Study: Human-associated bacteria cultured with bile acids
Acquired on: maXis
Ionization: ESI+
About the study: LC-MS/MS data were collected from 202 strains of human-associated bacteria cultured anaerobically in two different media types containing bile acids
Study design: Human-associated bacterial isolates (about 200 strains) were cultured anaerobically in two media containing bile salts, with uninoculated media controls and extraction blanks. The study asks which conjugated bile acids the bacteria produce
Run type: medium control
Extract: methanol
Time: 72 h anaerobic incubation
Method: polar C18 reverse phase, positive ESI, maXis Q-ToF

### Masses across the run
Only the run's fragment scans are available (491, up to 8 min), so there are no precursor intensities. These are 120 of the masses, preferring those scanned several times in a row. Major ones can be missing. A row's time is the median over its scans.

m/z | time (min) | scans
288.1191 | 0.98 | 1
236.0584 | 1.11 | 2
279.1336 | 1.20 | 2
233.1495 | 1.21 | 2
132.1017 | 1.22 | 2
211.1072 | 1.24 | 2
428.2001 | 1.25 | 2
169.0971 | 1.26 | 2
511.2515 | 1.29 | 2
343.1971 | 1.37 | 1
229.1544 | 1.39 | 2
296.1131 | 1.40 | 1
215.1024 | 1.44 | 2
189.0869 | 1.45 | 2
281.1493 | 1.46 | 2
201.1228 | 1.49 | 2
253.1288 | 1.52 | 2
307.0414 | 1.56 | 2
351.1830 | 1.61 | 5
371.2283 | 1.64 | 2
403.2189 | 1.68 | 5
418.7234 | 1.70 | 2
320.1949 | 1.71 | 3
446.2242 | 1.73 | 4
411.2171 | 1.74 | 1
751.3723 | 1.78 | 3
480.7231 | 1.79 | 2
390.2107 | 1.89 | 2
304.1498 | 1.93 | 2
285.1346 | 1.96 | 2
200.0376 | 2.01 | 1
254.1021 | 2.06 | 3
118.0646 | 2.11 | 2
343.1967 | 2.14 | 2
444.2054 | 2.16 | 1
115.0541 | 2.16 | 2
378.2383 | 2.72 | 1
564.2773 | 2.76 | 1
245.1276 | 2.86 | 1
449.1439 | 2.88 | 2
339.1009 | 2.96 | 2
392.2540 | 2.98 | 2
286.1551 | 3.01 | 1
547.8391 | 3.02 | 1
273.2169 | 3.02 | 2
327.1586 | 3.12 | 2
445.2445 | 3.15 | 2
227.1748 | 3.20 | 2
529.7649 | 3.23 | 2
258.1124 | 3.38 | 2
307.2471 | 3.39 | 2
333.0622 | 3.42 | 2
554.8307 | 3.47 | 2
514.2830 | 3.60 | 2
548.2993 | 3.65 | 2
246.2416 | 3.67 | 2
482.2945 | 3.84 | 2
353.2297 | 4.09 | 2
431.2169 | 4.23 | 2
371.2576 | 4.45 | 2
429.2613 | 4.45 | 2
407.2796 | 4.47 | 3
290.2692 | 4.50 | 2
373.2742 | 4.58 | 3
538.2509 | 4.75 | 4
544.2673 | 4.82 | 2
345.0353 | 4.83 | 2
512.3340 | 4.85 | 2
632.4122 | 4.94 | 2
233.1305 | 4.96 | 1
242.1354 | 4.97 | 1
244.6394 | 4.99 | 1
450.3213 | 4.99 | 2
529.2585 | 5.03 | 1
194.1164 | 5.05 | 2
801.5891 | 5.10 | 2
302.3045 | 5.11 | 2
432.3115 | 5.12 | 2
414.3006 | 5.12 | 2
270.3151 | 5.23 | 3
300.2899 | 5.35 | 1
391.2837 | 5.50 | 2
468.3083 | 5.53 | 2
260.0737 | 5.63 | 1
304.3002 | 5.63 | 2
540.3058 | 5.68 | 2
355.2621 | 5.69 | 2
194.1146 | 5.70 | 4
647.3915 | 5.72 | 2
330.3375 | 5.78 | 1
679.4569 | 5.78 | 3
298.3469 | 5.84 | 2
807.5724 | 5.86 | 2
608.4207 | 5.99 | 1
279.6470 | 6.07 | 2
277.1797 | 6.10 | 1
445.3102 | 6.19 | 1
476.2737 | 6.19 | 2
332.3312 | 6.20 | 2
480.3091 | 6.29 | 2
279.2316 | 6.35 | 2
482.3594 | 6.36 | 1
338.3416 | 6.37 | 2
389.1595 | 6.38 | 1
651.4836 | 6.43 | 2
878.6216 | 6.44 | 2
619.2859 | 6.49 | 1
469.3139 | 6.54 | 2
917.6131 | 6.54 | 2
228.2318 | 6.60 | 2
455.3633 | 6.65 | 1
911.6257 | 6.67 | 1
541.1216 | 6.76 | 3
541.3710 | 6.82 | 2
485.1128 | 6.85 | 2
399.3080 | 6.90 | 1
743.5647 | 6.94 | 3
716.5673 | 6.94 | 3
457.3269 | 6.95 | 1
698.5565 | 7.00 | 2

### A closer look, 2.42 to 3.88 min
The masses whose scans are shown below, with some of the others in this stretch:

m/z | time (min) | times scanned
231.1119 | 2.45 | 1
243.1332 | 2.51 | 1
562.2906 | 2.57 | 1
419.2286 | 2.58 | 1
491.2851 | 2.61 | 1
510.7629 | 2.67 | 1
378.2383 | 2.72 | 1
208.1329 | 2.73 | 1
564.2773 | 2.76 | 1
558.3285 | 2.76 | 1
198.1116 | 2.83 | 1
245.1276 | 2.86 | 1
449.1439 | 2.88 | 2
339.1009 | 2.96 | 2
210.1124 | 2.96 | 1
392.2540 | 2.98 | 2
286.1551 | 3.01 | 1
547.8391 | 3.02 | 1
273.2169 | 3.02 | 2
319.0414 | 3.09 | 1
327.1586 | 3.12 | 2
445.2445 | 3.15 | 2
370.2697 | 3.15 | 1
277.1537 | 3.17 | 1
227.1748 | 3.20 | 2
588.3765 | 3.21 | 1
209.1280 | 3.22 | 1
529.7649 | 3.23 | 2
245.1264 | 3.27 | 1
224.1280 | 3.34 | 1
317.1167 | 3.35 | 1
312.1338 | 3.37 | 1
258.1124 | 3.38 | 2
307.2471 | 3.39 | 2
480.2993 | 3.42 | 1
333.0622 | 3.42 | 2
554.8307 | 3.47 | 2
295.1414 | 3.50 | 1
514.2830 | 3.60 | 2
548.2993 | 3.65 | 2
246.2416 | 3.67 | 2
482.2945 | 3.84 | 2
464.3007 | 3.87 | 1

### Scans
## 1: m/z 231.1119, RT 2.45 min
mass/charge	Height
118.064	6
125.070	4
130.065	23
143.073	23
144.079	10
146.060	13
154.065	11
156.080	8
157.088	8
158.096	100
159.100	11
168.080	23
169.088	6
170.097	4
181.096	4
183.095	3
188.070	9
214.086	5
Putatively Tetrahydroharman-3-carboxylic acid (C13H14N2O2, [M+H]+): c12ccccc1c1c([nH]2)C(C)NC(C(=O)O)C1 Isomers are not excluded. Compound class: Alkaloids and derivatives / Harmala alkaloids.
Fragment ions: m/z 214.086 C13H12NO2+ | m/z 188.070 C11H10NO2+ | m/z 170.097 C12H12N+ | m/z 168.080 C12H10N+ | m/z 158.096 C11H12N+ | m/z 156.080 C11H10N+ | m/z 154.065 C11H8N+ | m/z 146.060 C9H8NO+ | m/z 143.073 C10H9N+• | m/z 130.065 C9H8N+ indolylmethyl (quinolinium) | m/z 118.064 C8H8N+

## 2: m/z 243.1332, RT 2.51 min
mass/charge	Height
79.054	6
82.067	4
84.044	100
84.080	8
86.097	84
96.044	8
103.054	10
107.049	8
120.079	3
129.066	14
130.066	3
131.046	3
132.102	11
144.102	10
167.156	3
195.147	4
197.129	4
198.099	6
Ion formula C11H19N2O4+; adduct and structure open. Class: Carboxylic acids and derivatives.
Fragment ions: m/z 144.102 C7H14NO2+ | m/z 132.102 C6H14NO2+ | m/z 129.066 C5H9N2O2+ | m/z 107.049 C7H7O+ | m/z 103.054 C8H7+ | m/z 96.044 C5H6NO+ | m/z 86.097 C5H12N+ | m/z 84.080 C5H10N+ | m/z 84.044 C4H6NO+ | m/z 79.054 C6H7+

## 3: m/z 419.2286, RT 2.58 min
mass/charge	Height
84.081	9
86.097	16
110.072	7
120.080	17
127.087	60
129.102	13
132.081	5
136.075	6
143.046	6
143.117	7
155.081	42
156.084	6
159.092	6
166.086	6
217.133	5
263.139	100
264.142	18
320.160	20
Likely formula C21H30N4O5 ([M+H]+, ion C21H31N4O5+). Class: Polypeptides.
Possible structures for C21H30N4O5 [M+H]+ (probability): CC(C)C(N)C(=O)NCC(=O)N1CCCC1C(=O)NC(Cc1ccccc1)C(=O)O (in silico) (22%) | none of these (78%)
Fragment ions: m/z 320.160 C16H22N3O4+ | m/z 263.139 C14H19N2O3+ | m/z 217.133 C13H17N2O+ | m/z 166.086 C9H12NO2+ | m/z 159.092 C10H11N2+ | m/z 155.081 C7H11N2O2+ | m/z 143.117 C7H15N2O+ | m/z 136.075 C8H10NO+ | m/z 132.081 C9H10N+ | m/z 129.102 C6H13N2O+ | m/z 127.087 C6H11N2O+ | m/z 120.080 C8H10N+ | m/z 110.072 C5H8N3+ | m/z 86.097 C5H12N+ | m/z 84.081 C5H10N+

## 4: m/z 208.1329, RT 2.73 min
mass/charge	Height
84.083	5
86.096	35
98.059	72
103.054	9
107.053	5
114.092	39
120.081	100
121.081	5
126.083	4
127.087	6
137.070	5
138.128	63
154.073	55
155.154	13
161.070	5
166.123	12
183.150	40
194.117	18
Ion formula C12H18NO2+; adduct and structure open. Class: Carboxylic acids and derivatives.
Fragment ions: m/z 194.117 C11H16NO2+ | m/z 166.123 C10H16NO+ | m/z 138.128 C9H16N+ | m/z 120.081 C8H10N+ | m/z 114.092 C6H12NO+ | m/z 103.054 C8H7+ | m/z 98.059 C5H8NO+ | m/z 86.096 C5H12N+

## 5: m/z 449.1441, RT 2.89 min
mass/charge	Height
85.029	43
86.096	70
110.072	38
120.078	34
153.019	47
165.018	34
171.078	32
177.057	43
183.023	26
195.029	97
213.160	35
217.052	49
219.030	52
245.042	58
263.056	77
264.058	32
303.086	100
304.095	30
Precursor loses C6H10O4 to 303.086. Low-mass fragments fit 86.096 C5H12N+.

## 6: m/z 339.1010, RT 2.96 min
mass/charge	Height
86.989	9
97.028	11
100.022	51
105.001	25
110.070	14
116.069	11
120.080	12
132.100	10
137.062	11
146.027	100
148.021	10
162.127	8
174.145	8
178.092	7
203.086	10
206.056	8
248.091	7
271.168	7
Likely formula C15H18N2O5S ([M+H]+, ion C15H19N2O5S+). A better scan would help confirm this.
Fragment ions: m/z 248.091 C13H14NO4+ | m/z 162.127 C11H16N+ | m/z 148.021 C8H6NS+ | m/z 146.027 C5H8NO2S+ | m/z 120.080 C8H10N+ | m/z 105.001 C3H5O2S+ | m/z 100.022 C4H6NS+ | m/z 97.028 C5H5O2+ | m/z 86.989 C3H3OS+

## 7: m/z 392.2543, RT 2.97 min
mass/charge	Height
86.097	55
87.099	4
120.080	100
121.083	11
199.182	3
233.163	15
[M+H]+ of C21H33N3O4; a weak lead is Phe-Leu-Ile, CCC(C)C(NC(=O)C(CC(C)C)NC(=O)C(N)Cc1ccccc1)C(=O)O or something close to it. Class: Polypeptides.
Fragment ions: m/z 120.080 C8H10N+ | m/z 86.097 C5H12N+

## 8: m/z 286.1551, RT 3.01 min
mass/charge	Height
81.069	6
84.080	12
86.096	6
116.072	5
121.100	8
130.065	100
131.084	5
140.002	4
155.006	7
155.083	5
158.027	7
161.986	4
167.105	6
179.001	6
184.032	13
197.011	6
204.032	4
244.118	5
Likely formula C16H19N3O2 ([M+H]+, ion C16H20N3O2+).
Fragment ions: m/z 130.065 C9H8N+ | m/z 121.100 C9H13+ | m/z 86.096 C5H12N+ | m/z 84.080 C5H10N+ | m/z 81.069 C6H9+

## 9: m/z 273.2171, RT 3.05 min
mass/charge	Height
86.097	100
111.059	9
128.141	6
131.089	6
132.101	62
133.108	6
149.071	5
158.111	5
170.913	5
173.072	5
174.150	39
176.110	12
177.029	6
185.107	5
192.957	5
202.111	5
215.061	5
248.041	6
Likely formula C14H28N2O3 ([M+H]+, ion C14H29N2O3+). Class: Carboxylic acids and derivatives.
Possible structures for C14H28N2O3 [M+H]+ (probability): 2-(heptylcarbamoylamino)-4-methylpentanoic acid, CCCCCCCNC(=O)NC(CC(C)C)C(=O)O (10%) | 2-(heptan-2-ylcarbamoylamino)-4-methylpentanoic acid, CCCCCC(C)NC(=O)NC(CC(C)C)C(=O)O (9%) | none of these (81%)
Fragment ions: m/z 174.150 C9H20NO2+ | m/z 132.101 C6H14NO2+ | m/z 86.097 C5H12N+

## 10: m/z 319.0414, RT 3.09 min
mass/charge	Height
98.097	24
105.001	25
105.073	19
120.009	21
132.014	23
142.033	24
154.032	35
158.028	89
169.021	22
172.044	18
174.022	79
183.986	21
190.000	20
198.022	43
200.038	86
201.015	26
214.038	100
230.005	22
Low-mass fragments fit 98.097 C6H12N+.

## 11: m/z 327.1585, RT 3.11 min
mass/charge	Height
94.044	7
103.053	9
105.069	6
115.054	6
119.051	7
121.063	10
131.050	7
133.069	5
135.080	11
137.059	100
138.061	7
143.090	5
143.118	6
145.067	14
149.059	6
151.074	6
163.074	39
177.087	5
Ion formula C20H23O4+; adduct and structure open.
Possible structures for C20H26O6 [M+H-2H2O]+ (probability): Secoisolariciresinol, COc1cc(CC(CO)C(CO)Cc2ccc(O)c(OC)c2)ccc1O (20%) | none of these (80%)
Fragment ions: m/z 151.074 C9H11O2+ | m/z 137.059 C8H9O2+ | m/z 135.080 C9H11O+ | m/z 131.050 C9H7O+ | m/z 115.054 C9H7+ | m/z 105.069 C8H9+ | m/z 103.053 C8H7+

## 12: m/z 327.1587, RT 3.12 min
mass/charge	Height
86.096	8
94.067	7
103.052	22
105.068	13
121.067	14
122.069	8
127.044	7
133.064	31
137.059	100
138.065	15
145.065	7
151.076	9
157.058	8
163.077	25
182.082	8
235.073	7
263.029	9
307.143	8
Ion formula C20H23O4+; adduct and structure open.
Possible structures for C20H26O6 [M+H-2H2O]+ (probability): Secoisolariciresinol, COc1cc(CC(CO)C(CO)Cc2ccc(O)c(OC)c2)ccc1O (28%) | none of these (72%)
Fragment ions: m/z 151.076 C9H11O2+ | m/z 145.065 C10H9O+ | m/z 137.059 C8H9O2+ | m/z 133.064 C9H9O+

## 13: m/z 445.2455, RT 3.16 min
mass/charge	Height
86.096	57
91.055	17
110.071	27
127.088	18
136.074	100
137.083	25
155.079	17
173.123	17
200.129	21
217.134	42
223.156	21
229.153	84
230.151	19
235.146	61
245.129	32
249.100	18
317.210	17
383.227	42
Low-mass fragments fit 110.071 C5H8N3+, 91.055 C7H7+, 86.096 C5H12N+.

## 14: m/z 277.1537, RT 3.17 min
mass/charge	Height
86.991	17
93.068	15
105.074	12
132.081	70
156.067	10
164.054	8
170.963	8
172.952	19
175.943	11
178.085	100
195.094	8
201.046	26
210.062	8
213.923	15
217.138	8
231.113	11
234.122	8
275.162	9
Low-mass fragments fit 132.081 C9H10N+.

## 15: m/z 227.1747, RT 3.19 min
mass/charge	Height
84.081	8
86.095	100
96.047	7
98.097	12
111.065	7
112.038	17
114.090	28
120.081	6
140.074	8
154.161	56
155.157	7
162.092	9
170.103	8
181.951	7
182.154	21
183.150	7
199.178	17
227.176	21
Ion formula C12H23N2O2+; adduct and structure open. Class: Carboxylic acids and derivatives.
Possible structures (probability): Cyclo(L-leucyl-leucyl), CC(C)CC1NC(=O)C(CC(C)C)NC1=O as [M+H]+ (20%) | Cyclo-(Leu-Ile), CCC(C)C1N=C(O)C(CC(C)C)N=C1O as [M+H]+ (8%) | Leucylleucine, CC(C)CC(N)C(=O)NC(CC(C)C)C(=O)O as [M+H-H2O]+ (6%) | none of these (66%)
Fragment ions: m/z 227.176 precursor | m/z 182.154 C11H20NO+ | m/z 120.081 C8H10N+ | m/z 114.090 C6H12NO+ | m/z 98.097 C6H12N+ | m/z 86.095 C5H12N+ | m/z 84.081 C5H10N+

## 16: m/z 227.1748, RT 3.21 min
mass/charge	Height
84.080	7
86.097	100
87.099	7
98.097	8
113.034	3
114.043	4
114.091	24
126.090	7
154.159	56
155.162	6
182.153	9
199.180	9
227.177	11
Likely formula C12H22N2O2 ([M+H]+, ion C12H23N2O2+). Class: Carboxylic acids and derivatives.
Possible structures for C12H22N2O2 [M+H]+ (probability): Cyclo(L-leucyl-leucyl), CC(C)CC1NC(=O)C(CC(C)C)NC1=O (51%) | Cyclo-(Leu-Ile), CCC(C)C1N=C(O)C(CC(C)C)N=C1O (4%) | none of these (45%)
Fragment ions: m/z 227.177 precursor | m/z 199.180 C11H23N2O+ | m/z 182.153 C11H20NO+ | m/z 154.159 C10H20N+ | m/z 114.091 C6H12NO+ | m/z 86.097 C5H12N+ | m/z 84.080 C5H10N+

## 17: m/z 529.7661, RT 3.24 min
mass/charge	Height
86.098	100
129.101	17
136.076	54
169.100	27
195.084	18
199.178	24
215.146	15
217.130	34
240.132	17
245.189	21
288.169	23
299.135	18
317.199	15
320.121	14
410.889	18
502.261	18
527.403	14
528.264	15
Low-mass fragments fit 136.076 C8H10NO+.

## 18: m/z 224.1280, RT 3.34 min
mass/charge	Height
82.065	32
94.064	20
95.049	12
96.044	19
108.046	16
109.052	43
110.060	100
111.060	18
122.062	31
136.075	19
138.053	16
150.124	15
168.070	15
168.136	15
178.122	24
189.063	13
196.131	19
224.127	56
Ion formula C12H18NO3+; adduct and structure open.
Fragment ions: m/z 224.127 precursor | m/z 178.122 C11H16NO+ | m/z 136.075 C8H10NO+ | m/z 110.060 C6H8NO+ | m/z 109.052 C6H7NO+• | m/z 96.044 C5H6NO+ | m/z 95.049 C6H7O+ | m/z 82.065 C5H8N+

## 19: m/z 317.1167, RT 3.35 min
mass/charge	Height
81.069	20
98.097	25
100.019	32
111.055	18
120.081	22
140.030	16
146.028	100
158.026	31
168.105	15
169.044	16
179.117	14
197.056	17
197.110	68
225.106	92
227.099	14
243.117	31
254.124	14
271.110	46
Precursor loses C2H2O3 to 243.117. Low-mass fragments fit 120.081 C8H10N+, 111.055 C5H7N2O+, 98.097 C6H12N+.

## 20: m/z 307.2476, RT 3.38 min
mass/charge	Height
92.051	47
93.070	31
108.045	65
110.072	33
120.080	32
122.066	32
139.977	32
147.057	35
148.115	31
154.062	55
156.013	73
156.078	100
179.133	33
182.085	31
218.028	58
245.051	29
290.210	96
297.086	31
Low-mass fragments fit 120.080 C8H10N+, 93.070 C7H9+.

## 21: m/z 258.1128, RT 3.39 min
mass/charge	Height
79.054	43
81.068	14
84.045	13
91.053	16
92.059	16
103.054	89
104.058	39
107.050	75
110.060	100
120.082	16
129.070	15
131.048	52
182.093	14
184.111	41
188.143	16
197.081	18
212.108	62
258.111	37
Likely formula C15H15NO3 ([M+H]+, ion C15H16NO3+).
Possible structures for C15H15NO3 [M+H]+ (probability): 3-(3-methyl-2-oxo-1-pyridinyl)-2-phenylpropanoic acid, Cc1cccn(CC(C(=O)O)c2ccccc2)c1=O (8%) | 3-(4-methyl-2-oxo-1-pyridinyl)-2-phenylpropanoic acid, Cc1ccn(CC(C(=O)O)c2ccccc2)c(=O)c1 (4%) | none of these (88%)
Fragment ions: m/z 258.111 precursor | m/z 184.111 C13H14N+ | m/z 131.048 C9H7O+ | m/z 129.070 C10H9+ | m/z 110.060 C6H8NO+ | m/z 103.054 C8H7+ | m/z 91.053 C7H7+ | m/z 84.045 C4H6NO+ | m/z 79.054 C6H7+

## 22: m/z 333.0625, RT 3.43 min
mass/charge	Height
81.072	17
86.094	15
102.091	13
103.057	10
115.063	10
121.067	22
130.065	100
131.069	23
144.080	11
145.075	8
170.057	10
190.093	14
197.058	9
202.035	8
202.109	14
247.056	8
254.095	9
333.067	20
Likely Sulfadimethoxine, COc1cc(NS(=O)(=O)c2ccc(N)cc2)nc(OC)n1 or a close isomer (C12H14N4O4S, [M+Na]+). This ion alone may not settle the call.
Fragment ions: m/z 170.057 C9H9NNaO+ | m/z 145.075 C9H9N2+ | m/z 144.080 C10H10N+ | m/z 130.065 C9H8N+ | m/z 103.057 C5H11S+

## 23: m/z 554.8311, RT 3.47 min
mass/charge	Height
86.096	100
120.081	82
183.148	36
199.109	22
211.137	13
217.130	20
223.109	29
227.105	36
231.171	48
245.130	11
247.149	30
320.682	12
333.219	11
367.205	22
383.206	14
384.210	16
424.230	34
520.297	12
Low-mass fragments fit 120.081 C8H10N+, 86.096 C5H12N+.

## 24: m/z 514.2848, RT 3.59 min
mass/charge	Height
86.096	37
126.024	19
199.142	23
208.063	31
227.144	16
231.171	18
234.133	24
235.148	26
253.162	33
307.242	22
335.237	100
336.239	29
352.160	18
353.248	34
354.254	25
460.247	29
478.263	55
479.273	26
Ion formula probably C26H44NO7S+. Class: Steroids and steroid derivatives.
Possible structures for C26H43NO7S [M+H]+ (probability): 7-oxo-taurodeoxycholate, CC(CCC(=O)NCCS(=O)(=O)O)C1CCC2C3C(=O)CC4CC(O)CCC4(C)C3CC(O)C12C (49%) | none of these (51%)
Fragment ions: m/z 478.263 C26H40NO5S+ | m/z 460.247 C23H40O7S+• | m/z 354.254 C24H34O2+• | m/z 353.248 C24H33O2+ | m/z 335.237 C24H31O+ | m/z 307.242 C23H31+ | m/z 253.162 C15H25OS+ | m/z 235.148 C18H19+ | m/z 234.133 C10H20NO5+ | m/z 208.063 C7H14NO4S+ | m/z 86.096 C5H12N+

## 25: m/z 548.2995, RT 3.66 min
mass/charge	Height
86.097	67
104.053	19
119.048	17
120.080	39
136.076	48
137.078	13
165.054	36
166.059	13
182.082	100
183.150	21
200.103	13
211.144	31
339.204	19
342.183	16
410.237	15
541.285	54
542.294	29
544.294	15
Low-mass fragments fit 136.076 C8H10NO+, 120.080 C8H10N+, 86.097 C5H12N+.

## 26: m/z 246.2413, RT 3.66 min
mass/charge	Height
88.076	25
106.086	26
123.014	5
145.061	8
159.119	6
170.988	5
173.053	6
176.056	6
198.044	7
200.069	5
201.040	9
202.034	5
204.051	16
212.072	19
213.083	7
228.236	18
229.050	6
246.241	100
Ion formula C14H32NO2+; adduct and structure open. A better scan would help confirm this.

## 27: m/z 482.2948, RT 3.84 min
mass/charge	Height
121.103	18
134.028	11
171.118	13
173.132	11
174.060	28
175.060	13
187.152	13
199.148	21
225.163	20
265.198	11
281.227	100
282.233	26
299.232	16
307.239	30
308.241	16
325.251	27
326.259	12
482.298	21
Low-mass fragments fit 173.132 C13H17+.

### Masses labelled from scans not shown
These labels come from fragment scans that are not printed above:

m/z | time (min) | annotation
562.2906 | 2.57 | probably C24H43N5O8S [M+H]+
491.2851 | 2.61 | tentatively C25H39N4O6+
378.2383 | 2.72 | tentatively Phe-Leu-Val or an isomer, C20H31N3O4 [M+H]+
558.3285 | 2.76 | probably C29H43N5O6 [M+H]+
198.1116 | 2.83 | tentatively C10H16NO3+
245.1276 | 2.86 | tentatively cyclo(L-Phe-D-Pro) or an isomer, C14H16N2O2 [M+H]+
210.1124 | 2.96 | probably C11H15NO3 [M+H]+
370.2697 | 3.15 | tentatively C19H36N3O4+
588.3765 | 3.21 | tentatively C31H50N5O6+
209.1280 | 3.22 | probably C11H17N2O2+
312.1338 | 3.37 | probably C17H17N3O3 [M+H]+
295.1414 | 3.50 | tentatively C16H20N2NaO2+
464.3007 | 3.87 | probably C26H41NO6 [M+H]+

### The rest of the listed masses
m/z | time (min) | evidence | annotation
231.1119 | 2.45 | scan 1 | putatively Tetrahydroharman-3-carboxylic acid, C13H14N2O2 [M+H]+
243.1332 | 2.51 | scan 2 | C11H19N2O4+
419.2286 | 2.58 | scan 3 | probably C21H30N4O5 [M+H]+
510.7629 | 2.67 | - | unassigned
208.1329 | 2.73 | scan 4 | C12H18NO2+
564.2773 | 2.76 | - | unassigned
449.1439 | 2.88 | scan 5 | unassigned
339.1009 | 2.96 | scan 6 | probably C15H18N2O5S [M+H]+
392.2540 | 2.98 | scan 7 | tentatively Phe-Leu-Ile or an isomer, C21H33N3O4 [M+H]+
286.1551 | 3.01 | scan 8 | probably C16H19N3O2 [M+H]+
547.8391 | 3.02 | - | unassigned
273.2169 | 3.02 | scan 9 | probably C14H28N2O3 [M+H]+
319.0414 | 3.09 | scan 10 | unassigned
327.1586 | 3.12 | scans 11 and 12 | C20H23O4+
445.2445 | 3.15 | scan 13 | unassigned
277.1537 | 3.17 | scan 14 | unassigned
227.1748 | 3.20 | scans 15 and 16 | probably C12H22N2O2 [M+H]+
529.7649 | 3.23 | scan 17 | unassigned
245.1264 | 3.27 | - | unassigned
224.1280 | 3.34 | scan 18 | C12H18NO3+
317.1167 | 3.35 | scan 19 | unassigned
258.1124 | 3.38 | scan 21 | probably C15H15NO3 [M+H]+
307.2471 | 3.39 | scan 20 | unassigned
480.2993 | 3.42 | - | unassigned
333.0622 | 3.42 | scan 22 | likely Sulfadimethoxine or an isomer, C12H14N4O4S [M+Na]+, often an added standard
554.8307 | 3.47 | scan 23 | unassigned
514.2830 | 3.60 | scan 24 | tentatively C26H44NO7S+
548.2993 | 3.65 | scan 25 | unassigned
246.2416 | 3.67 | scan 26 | probably C14H32NO2+
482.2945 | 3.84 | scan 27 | unassigned